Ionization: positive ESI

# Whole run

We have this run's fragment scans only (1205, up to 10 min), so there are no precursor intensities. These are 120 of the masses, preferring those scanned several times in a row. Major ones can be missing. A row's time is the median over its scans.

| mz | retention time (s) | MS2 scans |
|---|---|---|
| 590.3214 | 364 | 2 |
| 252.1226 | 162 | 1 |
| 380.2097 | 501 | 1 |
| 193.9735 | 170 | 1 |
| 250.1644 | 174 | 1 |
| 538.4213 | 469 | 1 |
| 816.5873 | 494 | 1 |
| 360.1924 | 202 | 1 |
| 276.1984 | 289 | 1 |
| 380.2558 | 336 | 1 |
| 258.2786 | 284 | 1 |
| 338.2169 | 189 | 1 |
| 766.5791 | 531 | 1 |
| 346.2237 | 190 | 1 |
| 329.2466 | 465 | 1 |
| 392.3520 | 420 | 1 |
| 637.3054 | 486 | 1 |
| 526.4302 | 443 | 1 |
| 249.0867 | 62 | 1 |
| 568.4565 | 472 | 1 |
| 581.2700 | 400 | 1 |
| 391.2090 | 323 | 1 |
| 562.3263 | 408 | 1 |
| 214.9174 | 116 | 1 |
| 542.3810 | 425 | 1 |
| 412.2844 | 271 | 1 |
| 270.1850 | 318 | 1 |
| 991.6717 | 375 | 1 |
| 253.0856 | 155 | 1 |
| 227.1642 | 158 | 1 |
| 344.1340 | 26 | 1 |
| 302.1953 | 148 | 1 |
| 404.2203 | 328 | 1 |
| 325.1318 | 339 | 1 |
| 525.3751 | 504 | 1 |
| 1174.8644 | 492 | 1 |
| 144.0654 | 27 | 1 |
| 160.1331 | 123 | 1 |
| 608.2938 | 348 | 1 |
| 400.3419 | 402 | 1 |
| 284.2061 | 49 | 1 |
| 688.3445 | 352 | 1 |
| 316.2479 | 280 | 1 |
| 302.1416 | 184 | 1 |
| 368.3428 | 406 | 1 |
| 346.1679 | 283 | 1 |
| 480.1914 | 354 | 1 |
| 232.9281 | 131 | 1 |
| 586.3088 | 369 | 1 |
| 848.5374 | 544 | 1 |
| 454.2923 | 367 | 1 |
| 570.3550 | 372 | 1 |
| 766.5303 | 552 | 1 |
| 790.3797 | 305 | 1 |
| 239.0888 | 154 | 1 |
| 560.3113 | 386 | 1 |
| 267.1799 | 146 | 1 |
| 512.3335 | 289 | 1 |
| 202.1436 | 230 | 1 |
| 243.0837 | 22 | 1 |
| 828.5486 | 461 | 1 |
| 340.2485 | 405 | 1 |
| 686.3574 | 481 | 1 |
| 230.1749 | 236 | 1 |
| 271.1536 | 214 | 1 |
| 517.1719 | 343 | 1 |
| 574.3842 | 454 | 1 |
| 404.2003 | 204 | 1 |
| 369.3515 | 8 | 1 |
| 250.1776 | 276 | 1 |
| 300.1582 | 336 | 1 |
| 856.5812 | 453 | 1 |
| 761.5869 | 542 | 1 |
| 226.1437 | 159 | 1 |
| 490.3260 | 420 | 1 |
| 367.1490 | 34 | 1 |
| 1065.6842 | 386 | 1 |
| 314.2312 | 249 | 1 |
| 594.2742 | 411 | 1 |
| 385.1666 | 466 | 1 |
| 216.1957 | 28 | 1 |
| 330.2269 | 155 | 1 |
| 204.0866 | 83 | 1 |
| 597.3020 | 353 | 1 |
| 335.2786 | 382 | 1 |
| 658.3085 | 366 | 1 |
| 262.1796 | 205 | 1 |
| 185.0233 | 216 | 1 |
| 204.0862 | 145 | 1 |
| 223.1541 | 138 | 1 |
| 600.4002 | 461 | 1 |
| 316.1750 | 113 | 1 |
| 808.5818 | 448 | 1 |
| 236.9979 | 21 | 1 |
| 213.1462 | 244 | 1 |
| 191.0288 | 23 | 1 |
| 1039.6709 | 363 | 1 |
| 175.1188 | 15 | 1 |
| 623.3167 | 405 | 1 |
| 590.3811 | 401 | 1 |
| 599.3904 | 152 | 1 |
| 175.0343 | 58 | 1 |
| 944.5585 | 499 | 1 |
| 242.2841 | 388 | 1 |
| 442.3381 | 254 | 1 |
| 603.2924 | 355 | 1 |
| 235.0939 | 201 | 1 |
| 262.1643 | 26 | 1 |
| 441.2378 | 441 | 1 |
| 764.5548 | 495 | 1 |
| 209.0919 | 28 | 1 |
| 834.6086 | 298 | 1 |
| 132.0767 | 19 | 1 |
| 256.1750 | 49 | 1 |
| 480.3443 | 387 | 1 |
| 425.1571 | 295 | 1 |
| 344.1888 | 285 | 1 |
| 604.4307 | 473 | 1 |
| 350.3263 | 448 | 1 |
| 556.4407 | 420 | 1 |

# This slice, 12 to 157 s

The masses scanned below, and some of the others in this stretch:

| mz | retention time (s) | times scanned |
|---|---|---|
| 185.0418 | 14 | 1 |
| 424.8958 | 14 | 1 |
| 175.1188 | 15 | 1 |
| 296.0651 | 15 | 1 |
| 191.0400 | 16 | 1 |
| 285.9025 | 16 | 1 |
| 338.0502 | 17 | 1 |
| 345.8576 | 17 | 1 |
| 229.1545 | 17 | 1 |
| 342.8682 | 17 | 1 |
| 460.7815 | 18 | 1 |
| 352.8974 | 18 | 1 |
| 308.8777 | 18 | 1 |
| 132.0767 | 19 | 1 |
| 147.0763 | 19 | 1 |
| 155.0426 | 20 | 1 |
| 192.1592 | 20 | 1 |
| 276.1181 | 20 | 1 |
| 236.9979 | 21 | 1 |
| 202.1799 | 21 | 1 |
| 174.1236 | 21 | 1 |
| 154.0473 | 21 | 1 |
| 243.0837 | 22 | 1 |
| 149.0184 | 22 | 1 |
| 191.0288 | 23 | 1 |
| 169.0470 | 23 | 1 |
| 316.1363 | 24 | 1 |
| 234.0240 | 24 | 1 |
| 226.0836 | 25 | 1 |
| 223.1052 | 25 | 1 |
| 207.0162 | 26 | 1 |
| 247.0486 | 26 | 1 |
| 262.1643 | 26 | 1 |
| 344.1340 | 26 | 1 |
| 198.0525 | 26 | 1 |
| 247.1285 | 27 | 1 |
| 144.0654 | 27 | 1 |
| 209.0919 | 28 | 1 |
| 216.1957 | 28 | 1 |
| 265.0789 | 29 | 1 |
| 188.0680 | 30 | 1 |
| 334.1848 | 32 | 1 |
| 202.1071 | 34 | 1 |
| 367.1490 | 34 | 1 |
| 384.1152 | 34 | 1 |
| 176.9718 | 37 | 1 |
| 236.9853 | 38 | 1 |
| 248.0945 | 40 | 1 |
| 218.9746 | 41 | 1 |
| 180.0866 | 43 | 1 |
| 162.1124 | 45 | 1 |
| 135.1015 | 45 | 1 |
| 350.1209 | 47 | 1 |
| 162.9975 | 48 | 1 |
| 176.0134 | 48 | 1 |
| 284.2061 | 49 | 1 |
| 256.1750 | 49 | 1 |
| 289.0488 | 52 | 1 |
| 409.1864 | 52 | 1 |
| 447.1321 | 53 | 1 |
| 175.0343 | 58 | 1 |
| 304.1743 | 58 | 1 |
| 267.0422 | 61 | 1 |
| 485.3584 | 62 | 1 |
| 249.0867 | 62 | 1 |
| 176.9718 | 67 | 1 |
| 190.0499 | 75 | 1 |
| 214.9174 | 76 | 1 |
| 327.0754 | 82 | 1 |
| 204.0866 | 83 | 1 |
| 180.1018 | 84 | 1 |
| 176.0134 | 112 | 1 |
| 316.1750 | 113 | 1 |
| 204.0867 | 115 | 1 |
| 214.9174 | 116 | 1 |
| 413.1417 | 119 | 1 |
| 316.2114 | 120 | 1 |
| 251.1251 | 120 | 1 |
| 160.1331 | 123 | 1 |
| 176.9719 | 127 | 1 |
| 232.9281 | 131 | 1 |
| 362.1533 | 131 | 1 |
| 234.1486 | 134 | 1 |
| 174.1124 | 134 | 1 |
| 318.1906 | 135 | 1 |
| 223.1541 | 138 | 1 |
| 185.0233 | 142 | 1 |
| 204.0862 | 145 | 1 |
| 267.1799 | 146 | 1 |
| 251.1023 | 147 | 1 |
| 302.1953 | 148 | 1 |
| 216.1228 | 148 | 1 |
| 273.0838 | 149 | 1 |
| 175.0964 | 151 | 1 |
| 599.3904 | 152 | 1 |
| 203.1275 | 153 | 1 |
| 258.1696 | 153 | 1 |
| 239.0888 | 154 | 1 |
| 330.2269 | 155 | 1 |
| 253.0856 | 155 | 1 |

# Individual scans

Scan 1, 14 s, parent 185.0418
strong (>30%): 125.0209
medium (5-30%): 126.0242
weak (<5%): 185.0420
C6H10NaO5+; most likely C6H10O5 as [M+Na]+. No structure assigned. Confidence 0.76.
Structure candidates for C6H10O5 [M+Na]+, most likely first:
Meglutol, CC(O)(CC(=O)O)CC(=O)O: 0.18
(1-acetyloxy-1-hydroxyethyl) acetate, CC(=O)OC(C)(O)OC(C)=O: 0.10
none of these: 0.72
Assigned peaks:
125.0209 = C4H6NaO3+ (loss of C2H4O2)
185.0420 = C6H10NaO5+ precursor

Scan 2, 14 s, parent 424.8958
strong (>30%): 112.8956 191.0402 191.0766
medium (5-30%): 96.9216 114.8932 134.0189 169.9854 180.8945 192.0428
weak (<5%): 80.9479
Likely inorganic or metal-containing ion. This scan alone may not settle the call. Confidence 0.73.

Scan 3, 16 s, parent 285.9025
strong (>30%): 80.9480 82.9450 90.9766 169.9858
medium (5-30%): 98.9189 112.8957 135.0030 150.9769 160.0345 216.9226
Likely inorganic or metal-containing ion. Confidence 0.80.

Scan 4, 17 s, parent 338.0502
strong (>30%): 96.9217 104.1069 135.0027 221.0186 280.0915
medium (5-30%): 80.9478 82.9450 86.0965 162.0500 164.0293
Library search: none. Formula: undetermined. By mass alone: 104.1069 C5H14NO+, 86.0965 C5H12N+.

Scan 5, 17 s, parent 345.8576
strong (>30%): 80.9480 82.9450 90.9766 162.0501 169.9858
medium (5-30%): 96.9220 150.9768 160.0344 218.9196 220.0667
Likely inorganic or metal-containing ion. Confidence 0.80.

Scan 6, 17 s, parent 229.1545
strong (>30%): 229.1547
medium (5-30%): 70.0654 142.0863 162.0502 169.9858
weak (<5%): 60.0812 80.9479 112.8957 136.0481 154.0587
The ion is C11H21N2O3+. This scan alone may not settle the call.

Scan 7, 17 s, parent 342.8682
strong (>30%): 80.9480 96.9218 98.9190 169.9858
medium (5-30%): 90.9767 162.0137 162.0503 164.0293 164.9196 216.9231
Likely inorganic or metal-containing ion. This scan alone may not settle the call. Confidence 0.78.

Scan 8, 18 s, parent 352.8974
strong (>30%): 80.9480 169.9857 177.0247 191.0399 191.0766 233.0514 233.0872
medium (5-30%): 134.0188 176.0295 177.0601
Likely inorganic or metal-containing ion. This scan alone may not settle the call. Confidence 0.78.

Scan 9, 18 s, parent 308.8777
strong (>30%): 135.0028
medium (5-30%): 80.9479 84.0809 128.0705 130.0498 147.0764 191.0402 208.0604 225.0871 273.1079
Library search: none. Formula: undetermined. By mass alone: 84.0809 C5H10N+.

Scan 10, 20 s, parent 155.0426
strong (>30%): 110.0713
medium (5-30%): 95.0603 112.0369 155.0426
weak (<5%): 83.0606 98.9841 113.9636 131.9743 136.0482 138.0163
The ion is C4H8N2NaO3+. Much of the strong signal is not assigned to this ion.

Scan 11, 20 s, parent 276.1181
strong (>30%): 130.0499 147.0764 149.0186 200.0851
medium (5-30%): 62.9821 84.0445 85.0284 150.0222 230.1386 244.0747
The ion is C10H18N3O6+. Confidence 0.96. Likely class: Carboxylic acids and derivatives. This scan alone may not settle the call.
Assigned peaks:
84.0445 = C4H6NO+
85.0284 = C4H5O2+
130.0499 = C5H8NO3+
147.0764 = C5H11N2O3+
149.0186 = C3H5N2O5+

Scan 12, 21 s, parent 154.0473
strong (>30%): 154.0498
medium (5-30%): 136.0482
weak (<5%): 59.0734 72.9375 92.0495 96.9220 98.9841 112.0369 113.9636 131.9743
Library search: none. Formula: undetermined. Mass differences fit C2H2O to 112.0369.

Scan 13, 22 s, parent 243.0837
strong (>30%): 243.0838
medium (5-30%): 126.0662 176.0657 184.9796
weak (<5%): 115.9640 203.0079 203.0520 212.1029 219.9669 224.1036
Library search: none. Formula: undetermined. By mass alone: 126.0662 C5H8N3O+.

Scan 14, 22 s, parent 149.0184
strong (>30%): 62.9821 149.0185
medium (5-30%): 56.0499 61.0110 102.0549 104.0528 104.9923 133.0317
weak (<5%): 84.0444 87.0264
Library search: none. Formula: undetermined.

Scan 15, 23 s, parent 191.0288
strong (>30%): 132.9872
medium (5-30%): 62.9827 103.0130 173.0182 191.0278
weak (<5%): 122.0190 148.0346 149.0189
Likely inorganic or metal-containing ion. Confidence 0.80.

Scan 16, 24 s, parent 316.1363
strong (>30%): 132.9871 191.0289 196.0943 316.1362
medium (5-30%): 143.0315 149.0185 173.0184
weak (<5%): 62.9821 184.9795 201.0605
The ion is C12H23NNaO7+. This scan alone may not settle the call. Much of the strong signal is not assigned to this ion.

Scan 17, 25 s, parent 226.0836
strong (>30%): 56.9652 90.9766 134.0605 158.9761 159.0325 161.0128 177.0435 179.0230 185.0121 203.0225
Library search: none. Formula: undetermined.

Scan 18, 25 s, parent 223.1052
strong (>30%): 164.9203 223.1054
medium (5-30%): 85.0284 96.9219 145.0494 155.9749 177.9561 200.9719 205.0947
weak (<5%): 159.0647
The ion is C9H16N2NaO3+. This ion alone may not settle the call.

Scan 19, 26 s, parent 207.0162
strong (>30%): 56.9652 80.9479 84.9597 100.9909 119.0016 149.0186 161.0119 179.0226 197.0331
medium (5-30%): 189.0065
Reads as calcium adduct ion (CaC5H11O6+). Confidence 0.76.

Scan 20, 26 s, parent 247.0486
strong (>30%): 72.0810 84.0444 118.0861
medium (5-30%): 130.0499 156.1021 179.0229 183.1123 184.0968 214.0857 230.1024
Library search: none. Formula: undetermined. By mass alone: 130.0499 C5H8NO3+, 84.0444 C4H6NO+, 72.0810 C4H10N+.

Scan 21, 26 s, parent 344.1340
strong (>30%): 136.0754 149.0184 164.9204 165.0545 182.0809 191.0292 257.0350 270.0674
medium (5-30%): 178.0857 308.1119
C15H22NO8+; most likely C15H21NO8 as [M+H]+. No structure assigned. Confidence 0.92. Likely class: Carboxylic acids and derivatives.
Structure candidates for C15H21NO8 [M+H]+, most likely first:
O=C(O)C(Cc1ccc(O)cc1)NC1OC(CO)C(O)C(O)C1O: 0.29
O=CC(NC(Cc1ccc(O)cc1)C(=O)O)C(O)C(O)C(O)CO (in silico): 0.05
N-(1-deoxy-fructopyranos-1-yl)-tyrosine betaine, O=C(O)C(Cc1ccc(O)cc1)NCC1(O)OCC(O)C(O)C1O: 0.05
O=C(O)C(Cc1ccc(O)cc1)NC1(CO)OC(CO)C(O)C1O: 0.03
none of these: 0.58
Assigned peaks:
136.0754 = C8H10NO+
165.0545 = C9H9O3+
178.0857 = C10H12NO2+
182.0809 = C9H12NO3+
308.1119 = C15H18NO6+ (loss of 2 H2O)

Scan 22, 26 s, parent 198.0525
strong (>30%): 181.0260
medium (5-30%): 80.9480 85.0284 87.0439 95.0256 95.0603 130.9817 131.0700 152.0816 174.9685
Tentative composition C7H13KNO3+. This ion alone may not settle the call. Confidence 0.74.
Assigned peaks:
85.0284 = C4H5O2+
87.0439 = C4H7O2+
95.0256 = C4H8K+
131.0700 = C6H11O3+ (loss of CH2KN)
181.0260 = C7H10KO3+ (loss of NH3)

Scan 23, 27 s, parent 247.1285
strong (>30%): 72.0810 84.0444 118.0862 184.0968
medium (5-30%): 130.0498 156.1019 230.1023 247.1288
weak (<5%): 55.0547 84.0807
[M+H]+ of C10H18N2O5, probably gamma-glutamylvaline, CC(C)C(NC(=O)CCC(N)C(=O)O)C(=O)O. Confidence 0.71.
Structure candidates for C10H18N2O5 [M+H]+, most likely first:
gamma-glutamylvaline, CC(C)C(NC(=O)CCC(N)C(=O)O)C(=O)O: 0.71
2-amino-5-[[(1S)-1-carboxybutyl]amino]-5-oxopentanoic acid, CCCC(NC(=O)CCC(N)C(=O)O)C(=O)O: 0.04
none of these: 0.25
Assigned peaks:
72.0810 = C4H10N+ valine immonium
84.0444 = C4H6NO+
118.0862 = C5H12NO2+ (piece *NC(C(=O)O)C(C)C)
130.0498 = C5H8NO3+ (piece *C(=O)CCC(N)C(=O)O)
156.1019 = C8H14NO2+ (loss of C2H5NO3)
184.0968 = C9H14NO3+ (loss of CH5NO2)
230.1023 = C10H16NO5+ (loss of NH3)
247.1288 = C10H19N2O5+ precursor

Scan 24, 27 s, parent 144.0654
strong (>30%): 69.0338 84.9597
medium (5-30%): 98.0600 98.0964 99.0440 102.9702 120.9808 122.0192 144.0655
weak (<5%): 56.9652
The ion is C6H10NO3+. Much of the strong signal is not assigned to this ion.

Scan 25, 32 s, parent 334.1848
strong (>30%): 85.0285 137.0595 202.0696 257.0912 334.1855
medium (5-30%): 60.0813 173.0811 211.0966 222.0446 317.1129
Tentatively the lipid CAR 8:1;O3 (C15H27NO7, [M+H]+). Confidence 0.79.
Assigned peaks:
60.0813 = C3H10N+
85.0285 = C4H5O2+
137.0595 = C8H9O2+
173.0811 = C8H13O4+
334.1855 = C15H28NO7+ precursor

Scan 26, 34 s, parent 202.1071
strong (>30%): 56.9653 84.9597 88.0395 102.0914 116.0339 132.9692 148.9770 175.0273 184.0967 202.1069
Tentative composition C9H16NO4+.

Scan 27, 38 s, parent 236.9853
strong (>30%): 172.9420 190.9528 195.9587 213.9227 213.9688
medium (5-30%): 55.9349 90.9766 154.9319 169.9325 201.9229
Likely inorganic or metal-containing ion. Confidence 0.80.

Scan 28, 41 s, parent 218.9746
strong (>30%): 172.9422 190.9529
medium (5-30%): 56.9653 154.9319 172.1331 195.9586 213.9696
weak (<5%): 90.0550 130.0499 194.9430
Likely inorganic or metal-containing ion. Confidence 0.80.

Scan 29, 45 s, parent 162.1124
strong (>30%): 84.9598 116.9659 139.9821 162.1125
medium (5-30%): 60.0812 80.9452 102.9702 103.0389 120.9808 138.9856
The ion is C7H16NO3+. Much of the strong signal is not assigned to this ion.

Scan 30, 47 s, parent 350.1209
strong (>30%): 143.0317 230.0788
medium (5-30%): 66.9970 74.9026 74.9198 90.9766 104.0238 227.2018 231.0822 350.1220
Tentative composition C15H21NNaO7+. This scan alone may not settle the call. Confidence 0.81.
Structure candidates for C15H21NO7 [M+Na]+, most likely first:
CC(=O)Oc1ccccc1CNC(C=O)C(O)C(O)C(O)CO: 0.09
O=CC(NCC(=O)OCc1ccccc1)C(O)C(O)C(O)CO: 0.05
none of these: 0.86
Assigned peaks:
143.0317 = C4H8NaO4+
230.0788 = C11H13NNaO3+
350.1220 = C15H21NNaO7+ precursor

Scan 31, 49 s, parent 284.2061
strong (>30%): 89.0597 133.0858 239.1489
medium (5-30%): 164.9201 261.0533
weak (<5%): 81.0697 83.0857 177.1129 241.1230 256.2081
[M+NH4]+ of C12H26O6; best candidate, uncertain: 3,6,9,12,15-Pentaoxaheptadecan-1-ol, CCOCCOCCOCCOCCOCCO. Confidence 0.53. Likely class: Organooxygen compounds.
Structure candidates for C12H26O6 [M+NH4]+, most likely first:
3,6,9,12,15-Pentaoxaheptadecan-1-ol, CCOCCOCCOCCOCCOCCO: 0.53
none of these: 0.47
Assigned peaks:
81.0697 = C6H9+
83.0857 = C6H11+
89.0597 = C4H9O2+
133.0858 = C6H13O3+
239.1489 = C10H23O6+ (loss of C2H7N)

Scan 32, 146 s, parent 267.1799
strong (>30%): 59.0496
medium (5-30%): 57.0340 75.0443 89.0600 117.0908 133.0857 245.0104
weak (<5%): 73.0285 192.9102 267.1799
C12H27O6+; most likely C12H26O6 as [M+H]+. No structure assigned. Confidence 0.99.
Structure candidates for C12H26O6 [M+H]+, most likely first:
3-[2-[2-(2-hydroxypropoxy)propoxy]propoxy]propane-1,2-diol, CC(O)COC(C)COC(C)COCC(O)CO: 0.16
CC(CO)OCC(C)OCC(C)OCC(O)CO: 0.12
OCCCOCCCOCCCOCC(O)CO (in silico): 0.07
CC(O)COC(CO)COC(C)COC(C)CO (in silico): 0.03
none of these: 0.62
Assigned peaks:
57.0340 = C3H5O+
59.0496 = C3H7O+
75.0443 = C3H7O2+
89.0600 = C4H9O2+
117.0908 = C6H13O2+
133.0857 = C6H13O3+
267.1799 = C12H27O6+ precursor

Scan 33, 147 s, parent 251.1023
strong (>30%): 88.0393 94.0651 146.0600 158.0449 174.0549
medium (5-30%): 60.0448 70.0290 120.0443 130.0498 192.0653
Level 2: C12H14N2O4 | [M+H]+ | CC(=O)NC(CC(=O)c1ccccc1N)C(=O)O.
Assigned peaks:
60.0448 = C2H6NO+
70.0290 = C3H4NO+
88.0393 = C3H6NO2+
94.0651 = C6H8N+ (piece *c1ccccc1N)
120.0443 = C7H6NO+ (piece *C(=O)c1ccccc1N)
130.0498 = C5H8NO3+ (piece *CC(NC(C)=O)C(=O)O)
146.0600 = C9H8NO+
158.0449 = C6H8NO4+ (piece *C(=O)CC(NC(C)=O)C(=O)O)
174.0549 = C10H8NO2+ (loss of C2H7NO2)
192.0653 = C10H10NO3+ (piece *C(CC(=O)c1ccccc1N)C(=O)O)

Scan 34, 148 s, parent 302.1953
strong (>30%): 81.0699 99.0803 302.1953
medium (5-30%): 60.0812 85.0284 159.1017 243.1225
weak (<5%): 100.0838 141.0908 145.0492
C15H28NO5+; most likely C15H27NO5 as [M+H]+. No structure assigned. Confidence 0.94.
Structure candidates for C15H27NO5 [M+H]+, most likely first:
CC1CCCC(CC(=O)OC(CC(=O)[O-])C[N+](C)(C)C)O1 (in silico): 0.12
CCC1CCC(CC(=O)OC(CC(=O)[O-])C[N+](C)(C)C)O1 (in silico): 0.03
none of these: 0.85
Assigned peaks:
60.0812 = C3H10N+
81.0699 = C6H9+
85.0284 = C4H5O2+
99.0803 = C6H11O+
141.0908 = C8H13O2+
159.1017 = C8H15O3+
243.1225 = C12H19O5+ (loss of C3H9N)
302.1953 = C15H28NO5+ precursor

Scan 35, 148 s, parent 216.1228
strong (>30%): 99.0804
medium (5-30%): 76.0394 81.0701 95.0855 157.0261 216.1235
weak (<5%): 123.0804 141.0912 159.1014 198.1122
The ion is C10H18NO4+. Confidence 1.00. Likely class: Carboxylic acids and derivatives.
Assigned peaks:
76.0394 = C2H6NO2+
81.0701 = C6H9+
95.0855 = C7H11+
99.0804 = C6H11O+
141.0912 = C8H13O2+ (loss of C2H5NO2)
198.1122 = C10H16NO3+ (loss of H2O)
216.1235 = C10H18NO4+ precursor

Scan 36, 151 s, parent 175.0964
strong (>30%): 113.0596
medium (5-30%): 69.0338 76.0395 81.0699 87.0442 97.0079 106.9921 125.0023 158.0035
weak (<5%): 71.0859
C8H15O4+; most likely C8H14O4 as [M+H]+. No structure assigned. Confidence 0.98.
Structure candidates for C8H14O4 [M+H]+, most likely first:
2-(2-hydroxyethoxy)ethyl 2-methylprop-2-enoate, C=C(C)C(=O)OCCOCCO: 0.28
2-(2-hydroxyethoxy)ethyl (E)-but-2-enoate, CC=CC(=O)OCCOCCO: 0.05
none of these: 0.67
Assigned peaks:
69.0338 = C4H5O+
71.0859 = C5H11+
81.0699 = C6H9+ (loss of C2H6O4)
87.0442 = C4H7O2+ (loss of C4H8O2)
113.0596 = C6H9O2+ (loss of C2H6O2)

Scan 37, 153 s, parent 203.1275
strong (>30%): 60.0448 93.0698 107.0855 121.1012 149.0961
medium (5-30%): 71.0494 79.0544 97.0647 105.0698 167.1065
C10H19O4+; most likely C10H18O4 as [M+H]+. No structure assigned. Confidence 0.90.
Assigned peaks:
71.0494 = C4H7O+
79.0544 = C6H7+
93.0698 = C7H9+
97.0647 = C6H9O+
105.0698 = C8H9+
107.0855 = C8H11+
121.1012 = C9H13+
149.0961 = C10H13O+ (loss of 3 H2O)
167.1065 = C10H15O2+ (loss of 2 H2O)

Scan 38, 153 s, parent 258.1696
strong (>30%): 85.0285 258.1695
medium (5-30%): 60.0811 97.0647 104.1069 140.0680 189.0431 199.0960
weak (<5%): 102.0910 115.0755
Level 3: CAR 6:1 | C13H23NO4 | [M+H]+. Double-bond position and branching are not determined.
Assigned peaks:
60.0811 = C3H10N+
85.0285 = C4H5O2+
97.0647 = C6H9O+
104.1069 = C5H14NO+
199.0960 = C10H15O4+ (loss of C3H9N)
258.1695 = C13H24NO4+ precursor

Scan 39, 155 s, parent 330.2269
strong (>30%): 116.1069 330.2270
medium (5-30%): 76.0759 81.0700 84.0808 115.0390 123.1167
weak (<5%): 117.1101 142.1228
C17H32NO5+; most likely C17H31NO5 as [M+H]+. No structure assigned. Confidence 0.97. Likely class: Fatty Acyls.
Structure candidates for C17H31NO5 [M+H]+, most likely first:
COCCN1C(C)(C)CC(OC(=O)CCCC(=O)O)CC1(C)C (in silico): 0.09
COCCN1C(C)(C)CC(OC(=O)CCC(=O)OC)CC1(C)C (in silico): 0.06
none of these: 0.85
Assigned peaks:
76.0759 = C3H10NO+
81.0700 = C6H9+
84.0808 = C5H10N+
115.0390 = C5H7O3+
116.1069 = C6H14NO+
123.1167 = C9H15+
330.2270 = C17H32NO5+ precursor

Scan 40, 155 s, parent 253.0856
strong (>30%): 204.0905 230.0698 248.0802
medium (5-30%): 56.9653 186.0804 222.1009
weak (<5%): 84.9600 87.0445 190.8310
Reads as calcium adduct ion (CaC10H17N2O3+). Confidence 0.69.

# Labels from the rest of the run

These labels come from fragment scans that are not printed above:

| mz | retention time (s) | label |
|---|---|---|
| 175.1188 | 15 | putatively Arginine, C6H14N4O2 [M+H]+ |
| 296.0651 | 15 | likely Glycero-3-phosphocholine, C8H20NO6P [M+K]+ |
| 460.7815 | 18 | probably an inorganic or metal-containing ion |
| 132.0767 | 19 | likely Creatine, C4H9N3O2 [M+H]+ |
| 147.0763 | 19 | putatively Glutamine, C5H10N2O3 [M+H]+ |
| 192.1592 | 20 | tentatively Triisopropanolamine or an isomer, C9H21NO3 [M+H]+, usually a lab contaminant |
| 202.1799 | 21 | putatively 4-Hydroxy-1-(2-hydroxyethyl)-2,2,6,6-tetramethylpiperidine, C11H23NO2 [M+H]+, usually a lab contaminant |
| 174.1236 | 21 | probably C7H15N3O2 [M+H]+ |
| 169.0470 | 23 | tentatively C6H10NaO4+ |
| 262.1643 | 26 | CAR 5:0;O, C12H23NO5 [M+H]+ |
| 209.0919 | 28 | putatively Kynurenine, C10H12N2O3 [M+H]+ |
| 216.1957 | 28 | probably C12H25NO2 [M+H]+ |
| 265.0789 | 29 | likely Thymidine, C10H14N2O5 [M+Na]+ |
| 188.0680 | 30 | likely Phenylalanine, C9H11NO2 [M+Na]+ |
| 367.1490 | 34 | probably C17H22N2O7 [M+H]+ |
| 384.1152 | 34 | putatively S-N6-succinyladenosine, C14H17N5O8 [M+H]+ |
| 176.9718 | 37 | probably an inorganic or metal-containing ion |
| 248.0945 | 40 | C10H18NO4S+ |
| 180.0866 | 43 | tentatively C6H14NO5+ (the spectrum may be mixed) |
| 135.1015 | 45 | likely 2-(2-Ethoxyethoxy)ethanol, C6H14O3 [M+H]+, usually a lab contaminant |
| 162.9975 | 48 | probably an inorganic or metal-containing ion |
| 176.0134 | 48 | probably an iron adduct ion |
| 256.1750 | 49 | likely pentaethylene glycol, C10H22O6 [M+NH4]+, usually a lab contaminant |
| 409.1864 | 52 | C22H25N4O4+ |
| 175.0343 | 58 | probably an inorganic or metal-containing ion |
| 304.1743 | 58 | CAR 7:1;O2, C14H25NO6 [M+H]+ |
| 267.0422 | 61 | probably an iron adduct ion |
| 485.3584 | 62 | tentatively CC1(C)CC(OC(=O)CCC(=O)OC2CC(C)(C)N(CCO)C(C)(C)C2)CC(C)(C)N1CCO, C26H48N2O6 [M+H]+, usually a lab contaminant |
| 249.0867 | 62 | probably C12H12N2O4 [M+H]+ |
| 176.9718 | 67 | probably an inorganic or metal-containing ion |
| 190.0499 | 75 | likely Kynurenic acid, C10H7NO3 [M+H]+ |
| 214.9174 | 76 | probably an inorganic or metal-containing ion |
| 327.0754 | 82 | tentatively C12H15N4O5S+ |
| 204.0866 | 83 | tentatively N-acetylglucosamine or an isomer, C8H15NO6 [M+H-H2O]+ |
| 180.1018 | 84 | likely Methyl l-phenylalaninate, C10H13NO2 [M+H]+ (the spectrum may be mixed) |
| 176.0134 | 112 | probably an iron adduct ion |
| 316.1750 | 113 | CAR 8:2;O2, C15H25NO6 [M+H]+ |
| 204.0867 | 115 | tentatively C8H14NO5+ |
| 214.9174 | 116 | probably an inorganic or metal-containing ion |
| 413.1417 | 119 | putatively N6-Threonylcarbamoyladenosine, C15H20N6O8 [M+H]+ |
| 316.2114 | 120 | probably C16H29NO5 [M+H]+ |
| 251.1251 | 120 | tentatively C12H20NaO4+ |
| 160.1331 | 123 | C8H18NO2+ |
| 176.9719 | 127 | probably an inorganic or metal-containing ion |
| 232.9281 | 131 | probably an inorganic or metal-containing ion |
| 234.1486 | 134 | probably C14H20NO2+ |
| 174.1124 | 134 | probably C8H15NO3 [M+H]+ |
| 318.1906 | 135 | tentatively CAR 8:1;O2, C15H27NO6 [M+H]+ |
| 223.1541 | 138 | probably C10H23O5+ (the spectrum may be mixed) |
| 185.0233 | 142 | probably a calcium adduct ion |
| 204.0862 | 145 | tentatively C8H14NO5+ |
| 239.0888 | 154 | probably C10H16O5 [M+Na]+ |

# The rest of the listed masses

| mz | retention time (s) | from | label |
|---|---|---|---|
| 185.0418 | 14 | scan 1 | probably C6H10O5 [M+Na]+ |
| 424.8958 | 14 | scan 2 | probably an inorganic or metal-containing ion |
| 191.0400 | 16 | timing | probably [M+2Na-H]+ of the molecule that gives 147.0763 (putatively Glutamine) |
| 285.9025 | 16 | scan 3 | probably an inorganic or metal-containing ion |
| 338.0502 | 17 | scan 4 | unknown |
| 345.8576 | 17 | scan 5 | probably an inorganic or metal-containing ion |
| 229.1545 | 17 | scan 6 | probably C11H21N2O3+ |
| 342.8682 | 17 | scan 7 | probably an inorganic or metal-containing ion |
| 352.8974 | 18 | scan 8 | probably an inorganic or metal-containing ion |
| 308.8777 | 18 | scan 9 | unknown |
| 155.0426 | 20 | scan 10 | probably C4H8N2NaO3+ (the spectrum may be mixed) |
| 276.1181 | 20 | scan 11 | probably C10H18N3O6+ |
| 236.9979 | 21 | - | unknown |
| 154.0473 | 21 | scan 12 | unknown |
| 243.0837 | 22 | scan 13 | unknown |
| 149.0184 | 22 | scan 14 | unknown |
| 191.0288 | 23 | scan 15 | probably an inorganic or metal-containing ion |
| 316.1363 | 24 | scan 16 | probably C12H23NNaO7+ (the spectrum may be mixed) |
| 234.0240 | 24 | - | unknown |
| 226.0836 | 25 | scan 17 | unknown |
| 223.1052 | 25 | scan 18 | probably C9H16N2NaO3+ |
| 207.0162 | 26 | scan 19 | probably a calcium adduct ion |
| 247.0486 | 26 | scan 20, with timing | probably [M+K]+ of the molecule that gives 209.0919 (putatively Kynurenine) |
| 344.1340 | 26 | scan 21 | probably C15H21NO8 [M+H]+ |
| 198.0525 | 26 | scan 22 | tentatively C7H13KNO3+ |
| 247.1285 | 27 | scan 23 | likely gamma-glutamylvaline, C10H18N2O5 [M+H]+ |
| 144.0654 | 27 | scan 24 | probably C6H10NO3+ (the spectrum may be mixed) |
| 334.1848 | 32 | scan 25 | tentatively CAR 8:1;O3, C15H27NO7 [M+H]+ |
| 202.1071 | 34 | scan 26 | tentatively C9H16NO4+ |
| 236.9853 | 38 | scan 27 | probably an inorganic or metal-containing ion |
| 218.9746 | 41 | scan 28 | probably an inorganic or metal-containing ion |
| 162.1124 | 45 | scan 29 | probably C7H16NO3+ (the spectrum may be mixed) |
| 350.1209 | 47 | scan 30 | tentatively C15H21NNaO7+ |
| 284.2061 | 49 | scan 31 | tentatively 3,6,9,12,15-Pentaoxaheptadecan-1-ol, C12H26O6 [M+NH4]+, usually a lab contaminant |
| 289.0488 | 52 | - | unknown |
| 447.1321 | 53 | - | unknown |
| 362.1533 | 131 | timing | probably [M+2Na-H]+ of the molecule that gives 318.1906 (tentatively CAR 8:1;O2) |
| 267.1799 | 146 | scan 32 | probably C12H26O6 [M+H]+ |
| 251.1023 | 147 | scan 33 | putatively CC(=O)NC(CC(=O)c1ccccc1N)C(=O)O, C12H14N2O4 [M+H]+ |
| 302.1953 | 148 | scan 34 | probably C15H27NO5 [M+H]+ |
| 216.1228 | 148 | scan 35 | C10H18NO4+ |
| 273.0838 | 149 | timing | probably [M+Na]+ of the molecule that gives 251.1023 (putatively CC(=O)NC(CC(=O)c1ccccc1N)C(=O)O) |
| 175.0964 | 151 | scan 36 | probably C8H14O4 [M+H]+ |
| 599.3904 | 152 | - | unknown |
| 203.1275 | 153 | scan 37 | probably C10H18O4 [M+H]+ |
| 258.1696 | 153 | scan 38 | CAR 6:1, C13H23NO4 [M+H]+ |
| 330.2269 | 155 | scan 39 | probably C17H31NO5 [M+H]+ |
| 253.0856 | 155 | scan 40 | probably a calcium adduct ion |

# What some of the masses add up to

- At 19 s, 2 masses probably come from one molecule, putatively Glutamine (C5H10N2O3): 147.0763 [M+H]+ and 191.0400 [M+2Na-H]+.
- At 28 s, 2 masses probably come from one molecule, putatively Kynurenine (C10H12N2O3): 209.0919 [M+H]+ and 247.0486 [M+K]+.
- At 135 s, 2 masses probably come from one molecule, tentatively CAR 8:1;O2 (C15H27NO6): 318.1906 [M+H]+ and 362.1533 [M+2Na-H]+.
- At 147 s, 2 masses probably come from one molecule, putatively CC(=O)NC(CC(=O)c1ccccc1N)C(=O)O (C12H14N2O4): 251.1023 [M+H]+ and 273.0838 [M+Na]+.